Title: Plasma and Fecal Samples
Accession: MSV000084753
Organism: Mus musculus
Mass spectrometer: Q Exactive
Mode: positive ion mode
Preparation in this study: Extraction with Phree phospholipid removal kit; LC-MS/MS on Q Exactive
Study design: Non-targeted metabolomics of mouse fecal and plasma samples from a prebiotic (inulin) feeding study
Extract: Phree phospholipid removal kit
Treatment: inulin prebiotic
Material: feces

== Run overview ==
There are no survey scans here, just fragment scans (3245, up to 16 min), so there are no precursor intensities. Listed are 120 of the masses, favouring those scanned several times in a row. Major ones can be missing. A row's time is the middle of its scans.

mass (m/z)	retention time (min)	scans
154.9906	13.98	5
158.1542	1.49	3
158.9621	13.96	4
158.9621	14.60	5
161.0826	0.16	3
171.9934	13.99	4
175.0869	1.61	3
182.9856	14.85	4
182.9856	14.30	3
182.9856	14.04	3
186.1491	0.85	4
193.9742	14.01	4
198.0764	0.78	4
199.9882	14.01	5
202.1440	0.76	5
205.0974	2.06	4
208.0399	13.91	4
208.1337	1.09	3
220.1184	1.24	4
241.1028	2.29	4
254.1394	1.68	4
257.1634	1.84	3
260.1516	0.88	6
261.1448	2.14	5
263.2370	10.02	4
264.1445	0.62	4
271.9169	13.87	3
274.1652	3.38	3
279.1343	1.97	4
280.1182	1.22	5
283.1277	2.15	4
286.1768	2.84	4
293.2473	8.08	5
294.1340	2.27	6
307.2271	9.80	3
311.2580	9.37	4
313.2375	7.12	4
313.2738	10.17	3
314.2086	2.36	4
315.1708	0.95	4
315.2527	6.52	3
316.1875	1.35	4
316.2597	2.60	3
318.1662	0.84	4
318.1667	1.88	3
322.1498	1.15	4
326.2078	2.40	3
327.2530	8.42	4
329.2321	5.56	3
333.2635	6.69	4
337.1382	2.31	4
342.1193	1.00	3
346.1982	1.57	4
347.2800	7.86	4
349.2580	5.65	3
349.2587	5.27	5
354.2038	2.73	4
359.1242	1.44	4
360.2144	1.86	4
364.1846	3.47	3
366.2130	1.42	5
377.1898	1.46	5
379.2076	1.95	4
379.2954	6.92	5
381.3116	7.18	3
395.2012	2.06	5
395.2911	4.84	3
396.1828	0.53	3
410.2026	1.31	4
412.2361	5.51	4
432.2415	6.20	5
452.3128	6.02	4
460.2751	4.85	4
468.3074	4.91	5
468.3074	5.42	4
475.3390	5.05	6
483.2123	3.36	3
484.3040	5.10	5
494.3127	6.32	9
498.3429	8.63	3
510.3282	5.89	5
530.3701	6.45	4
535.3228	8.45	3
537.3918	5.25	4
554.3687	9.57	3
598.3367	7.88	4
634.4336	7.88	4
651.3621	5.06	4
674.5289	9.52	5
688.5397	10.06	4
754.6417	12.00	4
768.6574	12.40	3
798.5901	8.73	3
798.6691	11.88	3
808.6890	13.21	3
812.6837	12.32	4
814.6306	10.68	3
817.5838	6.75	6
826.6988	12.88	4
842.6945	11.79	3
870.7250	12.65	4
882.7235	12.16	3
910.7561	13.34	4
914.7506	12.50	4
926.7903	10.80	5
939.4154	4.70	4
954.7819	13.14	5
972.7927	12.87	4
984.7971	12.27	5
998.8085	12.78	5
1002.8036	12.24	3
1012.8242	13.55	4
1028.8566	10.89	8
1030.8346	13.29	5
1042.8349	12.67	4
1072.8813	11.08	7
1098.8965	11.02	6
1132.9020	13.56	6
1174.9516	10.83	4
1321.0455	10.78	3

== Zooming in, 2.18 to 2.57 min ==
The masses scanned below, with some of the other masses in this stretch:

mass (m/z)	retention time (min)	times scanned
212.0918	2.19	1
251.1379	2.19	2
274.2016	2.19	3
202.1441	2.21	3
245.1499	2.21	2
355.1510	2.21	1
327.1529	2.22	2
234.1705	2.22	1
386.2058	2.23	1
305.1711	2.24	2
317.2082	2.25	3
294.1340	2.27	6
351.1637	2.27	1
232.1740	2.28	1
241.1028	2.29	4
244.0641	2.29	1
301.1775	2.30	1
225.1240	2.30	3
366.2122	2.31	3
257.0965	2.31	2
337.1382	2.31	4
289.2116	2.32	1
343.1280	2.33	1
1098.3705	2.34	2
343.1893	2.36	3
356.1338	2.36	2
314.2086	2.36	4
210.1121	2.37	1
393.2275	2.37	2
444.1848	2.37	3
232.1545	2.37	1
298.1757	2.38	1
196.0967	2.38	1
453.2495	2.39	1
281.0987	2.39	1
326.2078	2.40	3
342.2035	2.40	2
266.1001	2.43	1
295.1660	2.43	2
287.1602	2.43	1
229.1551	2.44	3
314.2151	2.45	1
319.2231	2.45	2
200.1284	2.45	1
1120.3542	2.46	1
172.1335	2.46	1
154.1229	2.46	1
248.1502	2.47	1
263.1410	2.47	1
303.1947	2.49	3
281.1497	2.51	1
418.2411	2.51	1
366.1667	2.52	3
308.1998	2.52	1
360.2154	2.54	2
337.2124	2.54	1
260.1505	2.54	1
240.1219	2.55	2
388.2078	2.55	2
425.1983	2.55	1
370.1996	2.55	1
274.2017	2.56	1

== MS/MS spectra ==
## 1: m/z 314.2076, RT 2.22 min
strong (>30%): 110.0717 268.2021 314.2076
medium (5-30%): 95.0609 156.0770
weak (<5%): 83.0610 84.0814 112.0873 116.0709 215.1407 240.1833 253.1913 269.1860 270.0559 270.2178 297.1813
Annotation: Level 3: related to the [M+H]+ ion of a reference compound, CCCCCCCCC(=O)NC(Cc1c[nH]cn1)C(=O)O, with +H2O (+18.0106 Da). Ion formula C15H28N3O4+. Suggests water added: a hydrated form, or a less dehydrated ion of the same compound. Treat the relationship as a lead only.
Peaks:
  314.2076 C15H28N3O4+ precursor
  270.2178 C14H28N3O2+ loss of CO2
  269.1860 C14H25N2O3+ loss of CH3NO
  268.2021 C14H26N3O2+ loss of CH2O2
  253.1913 C14H25N2O2+ loss of CH3NO2
  156.0770 C6H10N3O2+ loss of C9H18O2
  116.0709 C5H10NO2+ loss of C10H18N2O2
  112.0873 C5H10N3+
  110.0717 C5H8N3+
  95.0609 C5H7N2+
  84.0814 C5H10N+
  83.0610 C4H7N2+

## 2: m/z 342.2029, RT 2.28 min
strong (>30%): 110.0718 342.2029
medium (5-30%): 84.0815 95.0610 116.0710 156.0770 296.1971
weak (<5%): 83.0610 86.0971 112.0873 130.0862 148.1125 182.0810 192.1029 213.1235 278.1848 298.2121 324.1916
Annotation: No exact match. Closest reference: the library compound, CCCCCCCCC(=O)NC(Cc1c[nH]cn1)C(=O)O ([M+H]+ 296.1969), shifted by +46.0055 (+CH2O2). Likely C16H27N3O5, observed as [M+H]+. The scaffold is a hypothesis.
Peaks:
  342.2029 C16H28N3O5+ precursor
  298.2121 C15H28N3O3+ loss of CO2
  296.1971 C15H26N3O3+ loss of CH2O2
  182.0810 C9H12NO3+ loss of C7H16N2O2
  156.0770 C6H10N3O2+ loss of C10H18O3
  130.0862 C6H12NO2+
  116.0710 C5H10NO2+
  112.0873 C5H10N3+
  110.0718 C5H8N3+
  95.0610 C5H7N2+
  86.0971 C5H12N+
  84.0815 C5H10N+
  83.0610 C4H7N2+

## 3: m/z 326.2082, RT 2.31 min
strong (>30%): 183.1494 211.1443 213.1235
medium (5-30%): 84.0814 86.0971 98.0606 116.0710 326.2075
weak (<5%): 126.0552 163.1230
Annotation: Ion C16H28N3O4+, likely [M+H]+ of C16H27N3O4; structure open. Confidence 0.97. Class: Polypeptides.
Structure candidates for C16H27N3O4 [M+H]+, most likely first:
  0.47 Ile-Pro-Pro, CCC(C)C(N)C(=O)N1CCCC1C(=O)N1CCCC1C(=O)O
  0.32 Leu-Pro-Pro, CC(C)CC(N)C(=O)N1CCCC1C(=O)N1CCCC1C(=O)O
  0.21 not listed
Peaks:
  326.2075 C16H28N3O4+ precursor
  213.1235 C10H17N2O3+ loss of C6H11NO
  211.1443 C11H19N2O2+ loss of C5H9NO2
  183.1494 C10H19N2O+ loss of C6H9NO3
  126.0552 C6H8NO2+
  116.0710 C5H10NO2+
  98.0606 C5H8NO+
  86.0971 C5H12N+
  84.0814 C5H10N+

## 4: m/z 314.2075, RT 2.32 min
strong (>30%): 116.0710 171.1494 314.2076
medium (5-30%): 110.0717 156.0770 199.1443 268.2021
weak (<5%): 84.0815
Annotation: Tentatively Val-Val-Pro, CC(C)C(N)C(=O)NC(C(=O)N1CCCC1C(=O)O)C(C)C or a related isomer (C15H27N3O4, [M+H]+). Confidence 0.68.
Peaks:
  314.2076 C15H28N3O4+ precursor
  268.2021 C14H26N3O2+ loss of CH2O2
  199.1443 C10H19N2O2+ loss of C5H9NO2
  171.1494 C9H19N2O+ loss of C6H9NO3
  156.0770 C6H10N3O2+ loss of C9H18O2
  116.0710 C5H10NO2+ loss of C10H18N2O2
  110.0717 C5H8N3+

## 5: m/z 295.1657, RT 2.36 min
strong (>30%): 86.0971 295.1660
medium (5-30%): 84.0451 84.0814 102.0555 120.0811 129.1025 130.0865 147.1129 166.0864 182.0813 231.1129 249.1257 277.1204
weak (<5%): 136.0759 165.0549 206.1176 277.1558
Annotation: Tentatively H-Leu-Tyr-OH, CC(C)CC(N)C(=O)NC(Cc1ccc(O)cc1)C(=O)O or a related isomer (C15H22N2O4, [M+H]+). Confidence 0.53.
Peaks:
  295.1660 C15H23N2O4+ precursor
  231.1129 C13H15N2O2+
  182.0813 C9H12NO3+ loss of C6H11NO
  166.0864 C9H12NO2+ loss of C6H11NO2
  147.1129 C6H15N2O2+ loss of C9H8O2
  136.0759 C8H10NO+ loss of C7H13NO3
  130.0865 C6H12NO2+ loss of C9H11NO2
  129.1025 C6H13N2O+ loss of C9H10O3
  120.0811 C8H10N+ loss of C7H13NO4
  102.0555 C4H8NO2+ loss of C11H15NO2
  86.0971 C5H12N+
  84.0814 C5H10N+
  84.0451 C4H6NO+

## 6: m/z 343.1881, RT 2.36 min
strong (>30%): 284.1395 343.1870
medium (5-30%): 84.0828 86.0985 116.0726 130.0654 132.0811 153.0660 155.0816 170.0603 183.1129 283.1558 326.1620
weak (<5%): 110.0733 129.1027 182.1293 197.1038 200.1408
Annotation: Best ion formula, uncertain: C17H23N6O2+. Confidence 0.71.
Structure candidates for C17H22N6O2 [M+H]+, most likely first:
  0.18 NC(N)=NCCCC1NC(=O)C(Cc2c[nH]c3ccccc23)NC1=O
  0.82 not listed
Peaks:
  343.1870 C17H23N6O2+ precursor
  326.1620 C17H20N5O2+ loss of NH3
  284.1395 C16H18N3O2+ loss of CH5N3
  283.1558 C16H19N4O+ loss of CH4N2O
  200.1408 C9H18N3O2+ loss of C8H5N3
  197.1038 C8H13N4O2+ loss of C9H10N2
  183.1129 C9H15N2O2+ loss of C8H8N4
  182.1293 C9H16N3O+ loss of C8H7N3O
  170.0603 C11H8NO+ loss of C6H15N5O
  155.0816 C7H11N2O2+ loss of C10H12N4
  153.0660 C7H9N2O2+ loss of C10H14N4
  132.0811 C9H10N+
  130.0654 C9H8N+
  129.1027 C6H13N2O+

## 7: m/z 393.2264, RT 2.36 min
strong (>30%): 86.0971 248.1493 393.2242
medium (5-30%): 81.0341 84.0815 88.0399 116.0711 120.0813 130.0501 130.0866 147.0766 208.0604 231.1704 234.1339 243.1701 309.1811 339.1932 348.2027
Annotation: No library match. Ranked ion formulas (unconfirmed): C18H29N6O4+, score 0.15. Small ions: 147.0766 C5H11N2O3+, 130.0866 C6H12NO2+, 130.0501 C5H8NO3+, 120.0813 C8H10N+, 116.0711 C5H10NO2+, 88.0399 C3H6NO2+, 86.0971 C5H12N+, 84.0815 C5H10N+, 81.0341 C5H5O+.

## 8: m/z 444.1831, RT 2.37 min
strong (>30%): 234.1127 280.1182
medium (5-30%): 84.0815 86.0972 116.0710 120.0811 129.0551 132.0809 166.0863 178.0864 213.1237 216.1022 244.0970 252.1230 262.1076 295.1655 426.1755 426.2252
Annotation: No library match. Ranked ion formulas (unconfirmed): C15H30N3O12+, score 0.60. Top candidate: [M+H]+ of C15H29N3O12. Under C15H30N3O12+: fragment formulas: 280.1182 C14H18NO5+, 262.1076 C14H16NO4+, 252.1230 C13H18NO4+, 244.0970 C14H14NO3+, 234.1127 C13H16NO3+, 216.1022 C13H14NO2+, 213.1237 C10H17N2O3+, 178.0864 C10H12NO2+, 166.0863 C9H12NO2+, 132.0809 C9H10N+, 129.0551 C6H9O3+, 120.0811 C8H10N+, 116.0710 C5H10NO2+, 86.0972 C5H12N+, 84.0815 C5H10N+.

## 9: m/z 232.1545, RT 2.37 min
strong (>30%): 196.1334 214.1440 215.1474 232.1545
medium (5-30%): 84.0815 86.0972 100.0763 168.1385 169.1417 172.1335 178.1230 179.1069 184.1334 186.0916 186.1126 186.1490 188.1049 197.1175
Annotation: Ion formula C11H22NO4+; adduct and structure open. Confidence 0.99.
Peaks:
  232.1545 C11H22NO4+ precursor
  214.1440 C11H20NO3+ loss of H2O
  197.1175 C11H17O3+ loss of H2O + NH3
  196.1334 C11H18NO2+ loss of 2 H2O
  186.1490 C10H20NO2+ loss of CH2O2
  186.1126 C9H16NO3+ loss of C2H6O
  184.1334 C10H18NO2+ loss of CH4O2
  179.1069 C11H15O2+ loss of 2 H2O + NH3
  178.1230 C11H16NO+ loss of 3 H2O
  172.1335 C9H18NO2+ loss of C2H4O2
  168.1385 C10H18NO+ loss of CH2O2 + H2O
  100.0763 C5H10NO+ loss of C6H12O3
  86.0972 C5H12N+ loss of C6H10O4
  84.0815 C5H10N+ loss of C6H12O4

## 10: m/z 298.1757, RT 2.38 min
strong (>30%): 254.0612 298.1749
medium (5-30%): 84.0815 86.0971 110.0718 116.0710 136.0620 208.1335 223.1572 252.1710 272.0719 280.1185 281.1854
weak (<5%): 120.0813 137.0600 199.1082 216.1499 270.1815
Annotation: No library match. No confident formula. Mass differences fit CH2O2 to 252.1710. Small ions: 136.0620 C5H6N5+, 116.0710 C5H10NO2+, 86.0971 C5H12N+, 84.0815 C5H10N+.

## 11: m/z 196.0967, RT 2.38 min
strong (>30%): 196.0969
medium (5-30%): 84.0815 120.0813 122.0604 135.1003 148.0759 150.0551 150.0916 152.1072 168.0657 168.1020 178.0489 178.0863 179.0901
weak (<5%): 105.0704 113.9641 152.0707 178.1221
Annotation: Ion formula C10H14NO3+; adduct and structure open. Confidence 0.96.
Peaks:
  196.0969 C10H14NO3+ precursor
  178.0863 C10H12NO2+ loss of H2O
  168.1020 C9H14NO2+ loss of CO
  168.0657 C8H10NO3+ loss of C2H4
  152.1072 C9H14NO+ loss of CO2
  152.0707 C8H10NO2+ loss of C2H4O
  150.0916 C9H12NO+ loss of CH2O2
  150.0551 C8H8NO2+ loss of C2H6O
  148.0759 C9H10NO+ loss of CH4O2
  122.0604 C7H8NO+ loss of C3H6O2
  120.0813 C8H10N+ loss of C2H4O3
  105.0704 C8H9+ loss of C2H5NO3
  84.0815 C5H10N+ loss of C5H4O3

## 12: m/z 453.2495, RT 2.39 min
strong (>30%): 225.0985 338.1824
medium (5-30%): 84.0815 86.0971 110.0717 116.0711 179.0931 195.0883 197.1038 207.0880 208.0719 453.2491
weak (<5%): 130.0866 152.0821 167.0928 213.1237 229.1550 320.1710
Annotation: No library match. No confident formula. Small ions: 116.0711 C5H10NO2+, 86.0971 C5H12N+, 84.0815 C5H10N+.

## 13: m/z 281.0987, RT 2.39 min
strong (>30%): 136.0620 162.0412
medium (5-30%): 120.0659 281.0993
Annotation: Tentatively 3-hydroxy-2-(7H-purin-6-ylcarbamoylamino)butanoic acid, CC(O)C(NC(=O)Nc1ncnc2nc[nH]c12)C(=O)O (C10H12N6O4, [M+H]+). Confidence 0.66.
Structure candidates for C10H12N6O4 [M+H]+, most likely first:
  0.66 3-hydroxy-2-(7H-purin-6-ylcarbamoylamino)butanoic acid, CC(O)C(NC(=O)Nc1ncnc2nc[nH]c12)C(=O)O
  0.34 not listed
Peaks:
  281.0993 C10H13N6O4+ precursor
  162.0412 C6H4N5O+ loss of C4H9NO3
  136.0620 C5H6N5+ loss of C5H7NO4
  120.0659 C4H10NO3+ loss of C6H3N5O

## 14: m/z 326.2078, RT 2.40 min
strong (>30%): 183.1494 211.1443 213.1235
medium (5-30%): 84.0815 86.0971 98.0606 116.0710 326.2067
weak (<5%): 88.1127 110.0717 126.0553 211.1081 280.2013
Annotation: Ion C16H28N3O4+, likely [M+H]+ of C16H27N3O4; structure open. Confidence 0.96.
Structure candidates for C16H27N3O4 [M+H]+, most likely first:
  0.47 Ile-Pro-Pro, CCC(C)C(N)C(=O)N1CCCC1C(=O)N1CCCC1C(=O)O
  0.32 Leu-Pro-Pro, CC(C)CC(N)C(=O)N1CCCC1C(=O)N1CCCC1C(=O)O
  0.21 not listed
Peaks:
  326.2067 C16H28N3O4+ precursor
  213.1235 C10H17N2O3+ loss of C6H11NO
  211.1443 C11H19N2O2+ loss of C5H9NO2
  211.1081 C10H15N2O3+ loss of C6H13NO
  183.1494 C10H19N2O+ loss of C6H9NO3
  126.0553 C6H8NO2+
  116.0710 C5H10NO2+
  98.0606 C5H8NO+
  88.1127 C5H14N+
  86.0971 C5H12N+
  84.0815 C5H10N+

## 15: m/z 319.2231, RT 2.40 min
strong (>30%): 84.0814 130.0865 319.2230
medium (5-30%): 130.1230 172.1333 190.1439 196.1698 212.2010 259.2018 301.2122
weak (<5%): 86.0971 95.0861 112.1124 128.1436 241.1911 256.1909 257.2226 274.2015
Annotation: Ion C15H31N2O5+, likely [M+H]+ of C15H30N2O5; structure open. Confidence 0.99.
Peaks:
  319.2230 C15H31N2O5+ precursor
  301.2122 C15H29N2O4+ loss of H2O
  259.2018 C13H27N2O3+ loss of C2H4O2
  256.1909 C14H26NO3+ loss of CH5NO2
  241.1911 C13H25N2O2+ loss of C2H6O3
  212.2010 C13H26NO+ loss of C2H5NO4
  196.1698 C12H22NO+ loss of C3H9NO4
  190.1439 C9H20NO3+ loss of C6H11NO2
  172.1333 C9H18NO2+ loss of C6H13NO3
  130.1230 C7H16NO+ loss of C8H15NO4
  130.0865 C6H12NO2+ loss of C9H19NO3
  128.1436 C8H18N+ loss of C7H13NO5
  112.1124 C7H14N+
  95.0861 C7H11+
  84.0814 C5H10N+

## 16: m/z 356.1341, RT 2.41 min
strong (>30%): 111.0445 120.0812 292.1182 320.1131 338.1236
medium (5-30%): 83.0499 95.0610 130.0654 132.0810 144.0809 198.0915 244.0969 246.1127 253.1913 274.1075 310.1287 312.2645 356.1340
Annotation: Ion C16H22NO8+, likely [M+H]+ of C16H21NO8; structure open. Confidence 0.99.
Structure candidates for C16H21NO8 [M+H]+, most likely first:
  0.10 COC1C(C(=O)NC(Cc2ccccc2)C(=O)O)OC(O)C(O)C1O (in silico)
  0.03 COC1C(O)OC(C(=O)NC(Cc2ccccc2)C(=O)O)C(O)C1O (in silico)
  0.87 not listed
Peaks:
  356.1340 C16H22NO8+ precursor
  338.1236 C16H20NO7+ loss of H2O
  320.1131 C16H18NO6+ loss of 2 H2O
  310.1287 C15H20NO6+ loss of CH2O2
  292.1182 C15H18NO5+ loss of CH2O2 + H2O
  274.1075 C15H16NO4+
  246.1127 C14H16NO3+ loss of C2H6O5
  244.0969 C14H14NO3+
  198.0915 C13H12NO+
  144.0809 C10H10N+
  132.0810 C9H10N+
  130.0654 C9H8N+
  120.0812 C8H10N+
  111.0445 C6H7O2+
  83.0499 C5H7O+

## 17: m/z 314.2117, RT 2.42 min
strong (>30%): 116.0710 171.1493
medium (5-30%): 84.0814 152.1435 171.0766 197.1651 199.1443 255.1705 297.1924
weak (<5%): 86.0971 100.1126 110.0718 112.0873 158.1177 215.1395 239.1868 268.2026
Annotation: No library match. No confident formula. Small ions: 152.1435 C10H18N+, 116.0710 C5H10NO2+, 84.0814 C5H10N+.

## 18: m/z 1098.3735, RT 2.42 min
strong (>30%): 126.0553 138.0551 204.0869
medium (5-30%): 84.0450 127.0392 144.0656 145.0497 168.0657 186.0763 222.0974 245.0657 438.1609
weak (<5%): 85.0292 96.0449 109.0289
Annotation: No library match. No confident formula. Small ions: 144.0656 C6H10NO3+, 127.0392 C6H7O3+, 126.0553 C6H8NO2+, 84.0450 C4H6NO+.

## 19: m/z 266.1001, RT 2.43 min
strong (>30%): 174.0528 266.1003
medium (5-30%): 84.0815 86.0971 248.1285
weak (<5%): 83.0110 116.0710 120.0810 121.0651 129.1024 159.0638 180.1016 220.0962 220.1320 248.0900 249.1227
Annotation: Best ion formula, uncertain: C11H17NNaO5+. Confidence 0.69.
Peaks:
  266.1003 C11H17NNaO5+ precursor
  248.0900 C11H15NNaO4+ loss of H2O
  174.0528 C8H9NNaO2+ loss of C3H8O3
  121.0651 C8H9O+ loss of C3H8NNaO4
  116.0710 C5H10NO2+ loss of C6H7NaO3
  86.0971 C5H12N+ loss of C6H5NaO5
  84.0815 C5H10N+ loss of C6H7NaO5
  83.0110 C2H4NaO2+ loss of C9H13NO3

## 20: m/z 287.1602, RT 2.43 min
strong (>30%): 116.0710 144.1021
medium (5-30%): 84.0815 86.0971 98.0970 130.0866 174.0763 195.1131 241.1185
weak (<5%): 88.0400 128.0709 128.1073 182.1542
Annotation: Ion C13H23N2O5+, likely [M+H]+ of C13H22N2O5; structure open. Confidence 0.93. Class: Carboxylic acids and derivatives.
Peaks:
  241.1185 C11H17N2O4+ loss of C2H6O
  195.1131 C10H15N2O2+ loss of C3H8O3
  182.1542 C11H20NO+ loss of C2H3NO4
  174.0763 C7H12NO4+ loss of C6H11NO
  144.1021 C7H14NO2+ loss of C6H9NO3
  130.0866 C6H12NO2+ loss of C7H11NO3
  116.0710 C5H10NO2+ loss of C8H13NO3
  98.0970 C6H12N+ loss of C7H11NO5
  88.0400 C3H6NO2+ loss of C10H17NO3
  86.0971 C5H12N+
  84.0815 C5H10N+

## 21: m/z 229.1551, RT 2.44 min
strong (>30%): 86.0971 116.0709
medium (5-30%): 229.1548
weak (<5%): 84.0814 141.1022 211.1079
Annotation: Tentatively H-Ile-Pro-OH, CCC(C)C(N)C(=O)N1CCCC1C(=O)O or a related isomer (C11H20N2O3, [M+H]+). Confidence 0.51.
Structure candidates for C11H20N2O3 [M+H]+, most likely first:
  0.18 H-Ile-Pro-OH, CCC(C)C(N)C(=O)N1CCCC1C(=O)O
  0.14 Leucylproline, CC(C)CC(N)C(=O)N1CCCC1C(=O)O
  0.68 not listed
Peaks:
  229.1548 C11H21N2O3+ precursor
  116.0709 C5H10NO2+ loss of C6H11NO
  86.0971 C5H12N+ loss of C6H9NO3

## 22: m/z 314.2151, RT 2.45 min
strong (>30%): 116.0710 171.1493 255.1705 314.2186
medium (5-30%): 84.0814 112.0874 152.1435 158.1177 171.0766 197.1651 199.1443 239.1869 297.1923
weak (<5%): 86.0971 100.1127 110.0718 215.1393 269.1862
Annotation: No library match. No confident formula. Small ions: 152.1435 C10H18N+, 116.0710 C5H10NO2+, 100.1127 C6H14N+, 86.0971 C5H12N+, 84.0814 C5H10N+.

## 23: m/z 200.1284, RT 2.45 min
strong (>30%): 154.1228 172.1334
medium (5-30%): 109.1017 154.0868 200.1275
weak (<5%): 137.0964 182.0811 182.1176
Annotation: Ion formula C10H18NO3+; adduct and structure open. Confidence 1.00.
Peaks:
  200.1275 C10H18NO3+ precursor
  172.1334 C9H18NO2+ loss of CO
  154.1228 C9H16NO+ loss of CH2O2
  154.0868 C8H12NO2+ loss of C2H6O
  109.1017 C8H13+ loss of C2H5NO3

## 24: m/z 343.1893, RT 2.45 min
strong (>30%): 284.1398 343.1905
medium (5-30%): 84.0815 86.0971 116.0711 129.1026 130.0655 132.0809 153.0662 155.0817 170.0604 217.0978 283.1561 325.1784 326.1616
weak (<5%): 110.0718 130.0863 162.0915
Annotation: Best ion formula, uncertain: C17H23N6O2+. Confidence 0.71.
Structure candidates for C17H22N6O2 [M+H]+, most likely first:
  0.18 NC(N)=NCCCC1NC(=O)C(Cc2c[nH]c3ccccc23)NC1=O
  0.82 not listed
Peaks:
  343.1905 C17H23N6O2+ precursor
  326.1616 C17H20N5O2+ loss of NH3
  325.1784 C17H21N6O+ loss of H2O
  284.1398 C16H18N3O2+ loss of CH5N3
  283.1561 C16H19N4O+ loss of CH4N2O
  217.0978 C12H13N2O2+ loss of C5H10N4
  170.0604 C11H8NO+ loss of C6H15N5O
  162.0915 C10H12NO+ loss of C7H11N5O
  155.0817 C7H11N2O2+ loss of C10H12N4
  153.0662 C7H9N2O2+ loss of C10H14N4
  132.0809 C9H10N+
  130.0863 C6H12NO2+
  130.0655 C9H8N+
  129.1026 C6H13N2O+
  116.0711 C5H10NO2+
  110.0718 C5H8N3+
  86.0971 C5H12N+
  84.0815 C5H10N+

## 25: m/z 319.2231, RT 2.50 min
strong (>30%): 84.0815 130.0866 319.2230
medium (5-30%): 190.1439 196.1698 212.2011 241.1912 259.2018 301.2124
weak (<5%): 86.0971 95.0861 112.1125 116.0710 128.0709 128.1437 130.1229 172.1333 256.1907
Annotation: Ion C15H31N2O5+, likely [M+H]+ of C15H30N2O5; structure open. Confidence 0.99.
Peaks:
  319.2230 C15H31N2O5+ precursor
  301.2124 C15H29N2O4+ loss of H2O
  259.2018 C13H27N2O3+ loss of C2H4O2
  241.1912 C13H25N2O2+ loss of C2H6O3
  212.2011 C13H26NO+ loss of C2H5NO4
  196.1698 C12H22NO+ loss of C3H9NO4
  190.1439 C9H20NO3+ loss of C6H11NO2
  172.1333 C9H18NO2+ loss of C6H13NO3
  130.1229 C7H16NO+ loss of C8H15NO4
  130.0866 C6H12NO2+ loss of C9H19NO3
  128.1437 C8H18N+ loss of C7H13NO5
  128.0709 C6H10NO2+ loss of C9H21NO3
  112.1125 C7H14N+
  86.0971 C5H12N+
  84.0815 C5H10N+

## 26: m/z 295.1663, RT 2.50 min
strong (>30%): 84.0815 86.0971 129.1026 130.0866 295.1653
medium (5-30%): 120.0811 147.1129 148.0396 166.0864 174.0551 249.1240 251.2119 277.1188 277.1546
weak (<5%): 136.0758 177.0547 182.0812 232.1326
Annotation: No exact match. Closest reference: a known compound, NCCCCC(NC(=O)Cc1ccccc1)C(=O)O ([M+H]+ 265.1547), shifted by +30.0106 (+CH2O). Ion C15H23N2O4+, neutral C15H22N2O4. Treat the relationship as a lead only.
Peaks:
  295.1653 C15H23N2O4+ precursor
  277.1546 C15H21N2O3+ loss of H2O
  232.1326 C14H18NO2+ loss of CH5NO2
  166.0864 C9H12NO2+ loss of C6H11NO2
  147.1129 C6H15N2O2+ loss of C9H8O2
  136.0758 C8H10NO+ loss of C7H13NO3
  130.0866 C6H12NO2+ loss of C9H11NO2
  129.1026 C6H13N2O+ loss of C9H10O3
  84.0815 C5H10N+

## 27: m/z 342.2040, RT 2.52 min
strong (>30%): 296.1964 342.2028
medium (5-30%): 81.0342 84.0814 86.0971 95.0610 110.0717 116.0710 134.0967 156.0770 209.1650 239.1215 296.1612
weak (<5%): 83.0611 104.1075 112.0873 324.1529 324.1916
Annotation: Best ion formula, uncertain: C16H28N3O5+. This scan alone may not settle the call. Confidence 0.76.
Peaks:
  342.2028 C16H28N3O5+ precursor
  324.1916 C16H26N3O4+ loss of H2O
  296.1964 C15H26N3O3+ loss of CH2O2
  296.1612 C14H22N3O4+ loss of C2H6O
  209.1650 C12H21N2O+ loss of C4H7NO4
  156.0770 C6H10N3O2+ loss of C10H18O3
  134.0967 C9H12N+
  116.0710 C5H10NO2+
  112.0873 C5H10N3+
  110.0717 C5H8N3+
  104.1075 C5H14NO+
  95.0610 C5H7N2+
  86.0971 C5H12N+
  84.0814 C5H10N+
  83.0611 C4H7N2+
  81.0342 C5H5O+

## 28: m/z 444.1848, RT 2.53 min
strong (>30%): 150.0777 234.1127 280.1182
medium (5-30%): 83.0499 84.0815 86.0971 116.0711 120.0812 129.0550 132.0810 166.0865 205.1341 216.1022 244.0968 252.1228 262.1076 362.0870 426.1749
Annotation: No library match. Ranked ion formulas (unconfirmed): C16H26N7O8+, score 0.10. Mass differences fit H2O to 426.1749. Small ions: 150.0777 C6H8N5+, 132.0810 C9H10N+, 129.0550 C6H9O3+, 120.0812 C8H10N+, 116.0711 C5H10NO2+, 86.0971 C5H12N+, 84.0815 C5H10N+, 83.0499 C5H7O+.

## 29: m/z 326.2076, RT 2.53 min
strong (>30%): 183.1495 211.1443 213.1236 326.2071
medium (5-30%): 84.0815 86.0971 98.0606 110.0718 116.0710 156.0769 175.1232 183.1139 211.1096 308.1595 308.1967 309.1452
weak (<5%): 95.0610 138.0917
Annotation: Tentatively Ile-Pro-Pro, CCC(C)C(N)C(=O)N1CCCC1C(=O)N1CCCC1C(=O)O or a related isomer (C16H27N3O4, [M+H]+). Confidence 0.51.
Structure candidates for C16H27N3O4 [M+H]+, most likely first:
  0.24 Ile-Pro-Pro, CCC(C)C(N)C(=O)N1CCCC1C(=O)N1CCCC1C(=O)O
  0.22 Leu-Pro-Pro, CC(C)CC(N)C(=O)N1CCCC1C(=O)N1CCCC1C(=O)O
  0.54 not listed
Peaks:
  326.2071 C16H28N3O4+ precursor
  308.1967 C16H26N3O3+ loss of H2O
  213.1236 C10H17N2O3+ loss of C6H11NO
  211.1443 C11H19N2O2+ loss of C5H9NO2
  183.1495 C10H19N2O+ loss of C6H9NO3
  183.1139 C9H15N2O2+ loss of C7H13NO2
  175.1232 C11H15N2+ loss of C5H13NO4
  156.0769 C6H10N3O2+ loss of C10H18O2
  138.0917 C8H12NO+ loss of C8H16N2O3
  116.0710 C5H10NO2+
  110.0718 C5H8N3+
  98.0606 C5H8NO+
  95.0610 C5H7N2+
  86.0971 C5H12N+
  84.0815 C5H10N+

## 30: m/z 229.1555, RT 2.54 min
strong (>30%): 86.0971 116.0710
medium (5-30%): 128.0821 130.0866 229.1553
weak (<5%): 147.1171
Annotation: Tentatively H-Ile-Pro-OH, CCC(C)C(N)C(=O)N1CCCC1C(=O)O or a related isomer (C11H20N2O3, [M+H]+). Confidence 0.51. Class: Carboxylic acids and derivatives.
Structure candidates for C11H20N2O3 [M+H]+, most likely first:
  0.18 H-Ile-Pro-OH, CCC(C)C(N)C(=O)N1CCCC1C(=O)O
  0.14 Leucylproline, CC(C)CC(N)C(=O)N1CCCC1C(=O)O
  0.68 not listed
Peaks:
  229.1553 C11H21N2O3+ precursor
  130.0866 C6H12NO2+ loss of C5H9NO
  116.0710 C5H10NO2+ loss of C6H11NO
  86.0971 C5H12N+ loss of C6H9NO3

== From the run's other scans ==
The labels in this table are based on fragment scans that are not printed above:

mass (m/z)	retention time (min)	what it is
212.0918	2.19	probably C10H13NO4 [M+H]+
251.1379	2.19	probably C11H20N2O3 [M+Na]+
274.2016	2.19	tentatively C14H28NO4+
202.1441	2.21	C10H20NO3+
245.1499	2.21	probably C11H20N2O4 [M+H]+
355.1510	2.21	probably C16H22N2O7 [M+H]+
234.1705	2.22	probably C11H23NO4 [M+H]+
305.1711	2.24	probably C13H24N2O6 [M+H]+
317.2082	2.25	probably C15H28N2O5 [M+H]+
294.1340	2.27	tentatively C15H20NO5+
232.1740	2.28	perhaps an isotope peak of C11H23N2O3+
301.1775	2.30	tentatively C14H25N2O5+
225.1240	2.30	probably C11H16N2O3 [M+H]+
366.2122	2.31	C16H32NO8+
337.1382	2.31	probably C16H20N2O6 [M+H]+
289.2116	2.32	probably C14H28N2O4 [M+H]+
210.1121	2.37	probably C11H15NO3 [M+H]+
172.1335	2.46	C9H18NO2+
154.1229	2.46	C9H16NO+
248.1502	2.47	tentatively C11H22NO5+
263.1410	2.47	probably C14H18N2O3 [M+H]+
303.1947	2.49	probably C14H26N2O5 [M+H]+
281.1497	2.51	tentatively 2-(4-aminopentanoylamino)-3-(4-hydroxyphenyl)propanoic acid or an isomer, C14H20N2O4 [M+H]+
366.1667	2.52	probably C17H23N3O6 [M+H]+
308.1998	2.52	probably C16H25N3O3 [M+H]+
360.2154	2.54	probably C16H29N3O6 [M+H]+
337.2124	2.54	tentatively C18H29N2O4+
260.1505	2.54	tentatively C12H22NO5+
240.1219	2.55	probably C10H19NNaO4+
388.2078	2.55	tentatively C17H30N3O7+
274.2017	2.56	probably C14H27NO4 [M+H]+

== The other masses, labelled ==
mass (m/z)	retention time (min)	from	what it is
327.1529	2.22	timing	probably [M+Na]+ of the molecule that gives 305.1711 (C13H24N2O6)
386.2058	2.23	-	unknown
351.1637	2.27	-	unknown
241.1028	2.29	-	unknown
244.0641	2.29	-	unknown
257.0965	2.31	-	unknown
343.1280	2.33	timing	probably [M+K]+ of the molecule that gives 305.1711 (C13H24N2O6)
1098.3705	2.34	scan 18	unknown
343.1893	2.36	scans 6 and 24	tentatively C17H23N6O2+
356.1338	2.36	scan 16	probably C16H21NO8 [M+H]+
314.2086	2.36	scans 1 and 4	tentatively Val-Val-Pro or an isomer, C15H27N3O4 [M+H]+
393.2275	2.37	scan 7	unknown
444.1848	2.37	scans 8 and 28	unknown
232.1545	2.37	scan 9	C11H22NO4+
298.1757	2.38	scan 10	unknown
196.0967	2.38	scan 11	C10H14NO3+
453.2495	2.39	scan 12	unknown
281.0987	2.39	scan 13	tentatively 3-hydroxy-2-(7H-purin-6-ylcarbamoylamino)butanoic acid, C10H12N6O4 [M+H]+
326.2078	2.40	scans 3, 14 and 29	tentatively Ile-Pro-Pro or an isomer, C16H27N3O4 [M+H]+
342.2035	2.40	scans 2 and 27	probably C16H27N3O5 [M+H]+
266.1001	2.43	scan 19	tentatively C11H17NNaO5+
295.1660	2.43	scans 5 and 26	tentatively H-Leu-Tyr-OH or an isomer, C15H22N2O4 [M+H]+
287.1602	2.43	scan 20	probably C13H22N2O5 [M+H]+
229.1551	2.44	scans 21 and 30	tentatively H-Ile-Pro-OH or an isomer, C11H20N2O3 [M+H]+
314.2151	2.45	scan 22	unknown
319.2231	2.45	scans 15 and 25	probably C15H30N2O5 [M+H]+
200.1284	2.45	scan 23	C10H18NO3+
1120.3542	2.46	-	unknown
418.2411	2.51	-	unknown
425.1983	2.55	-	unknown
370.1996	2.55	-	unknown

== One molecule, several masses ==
- At 2.24 min, 3 masses probably come from one molecule, C13H24N2O6: 305.1711 [M+H]+, 327.1529 [M+Na]+ and 343.1280 [M+K]+.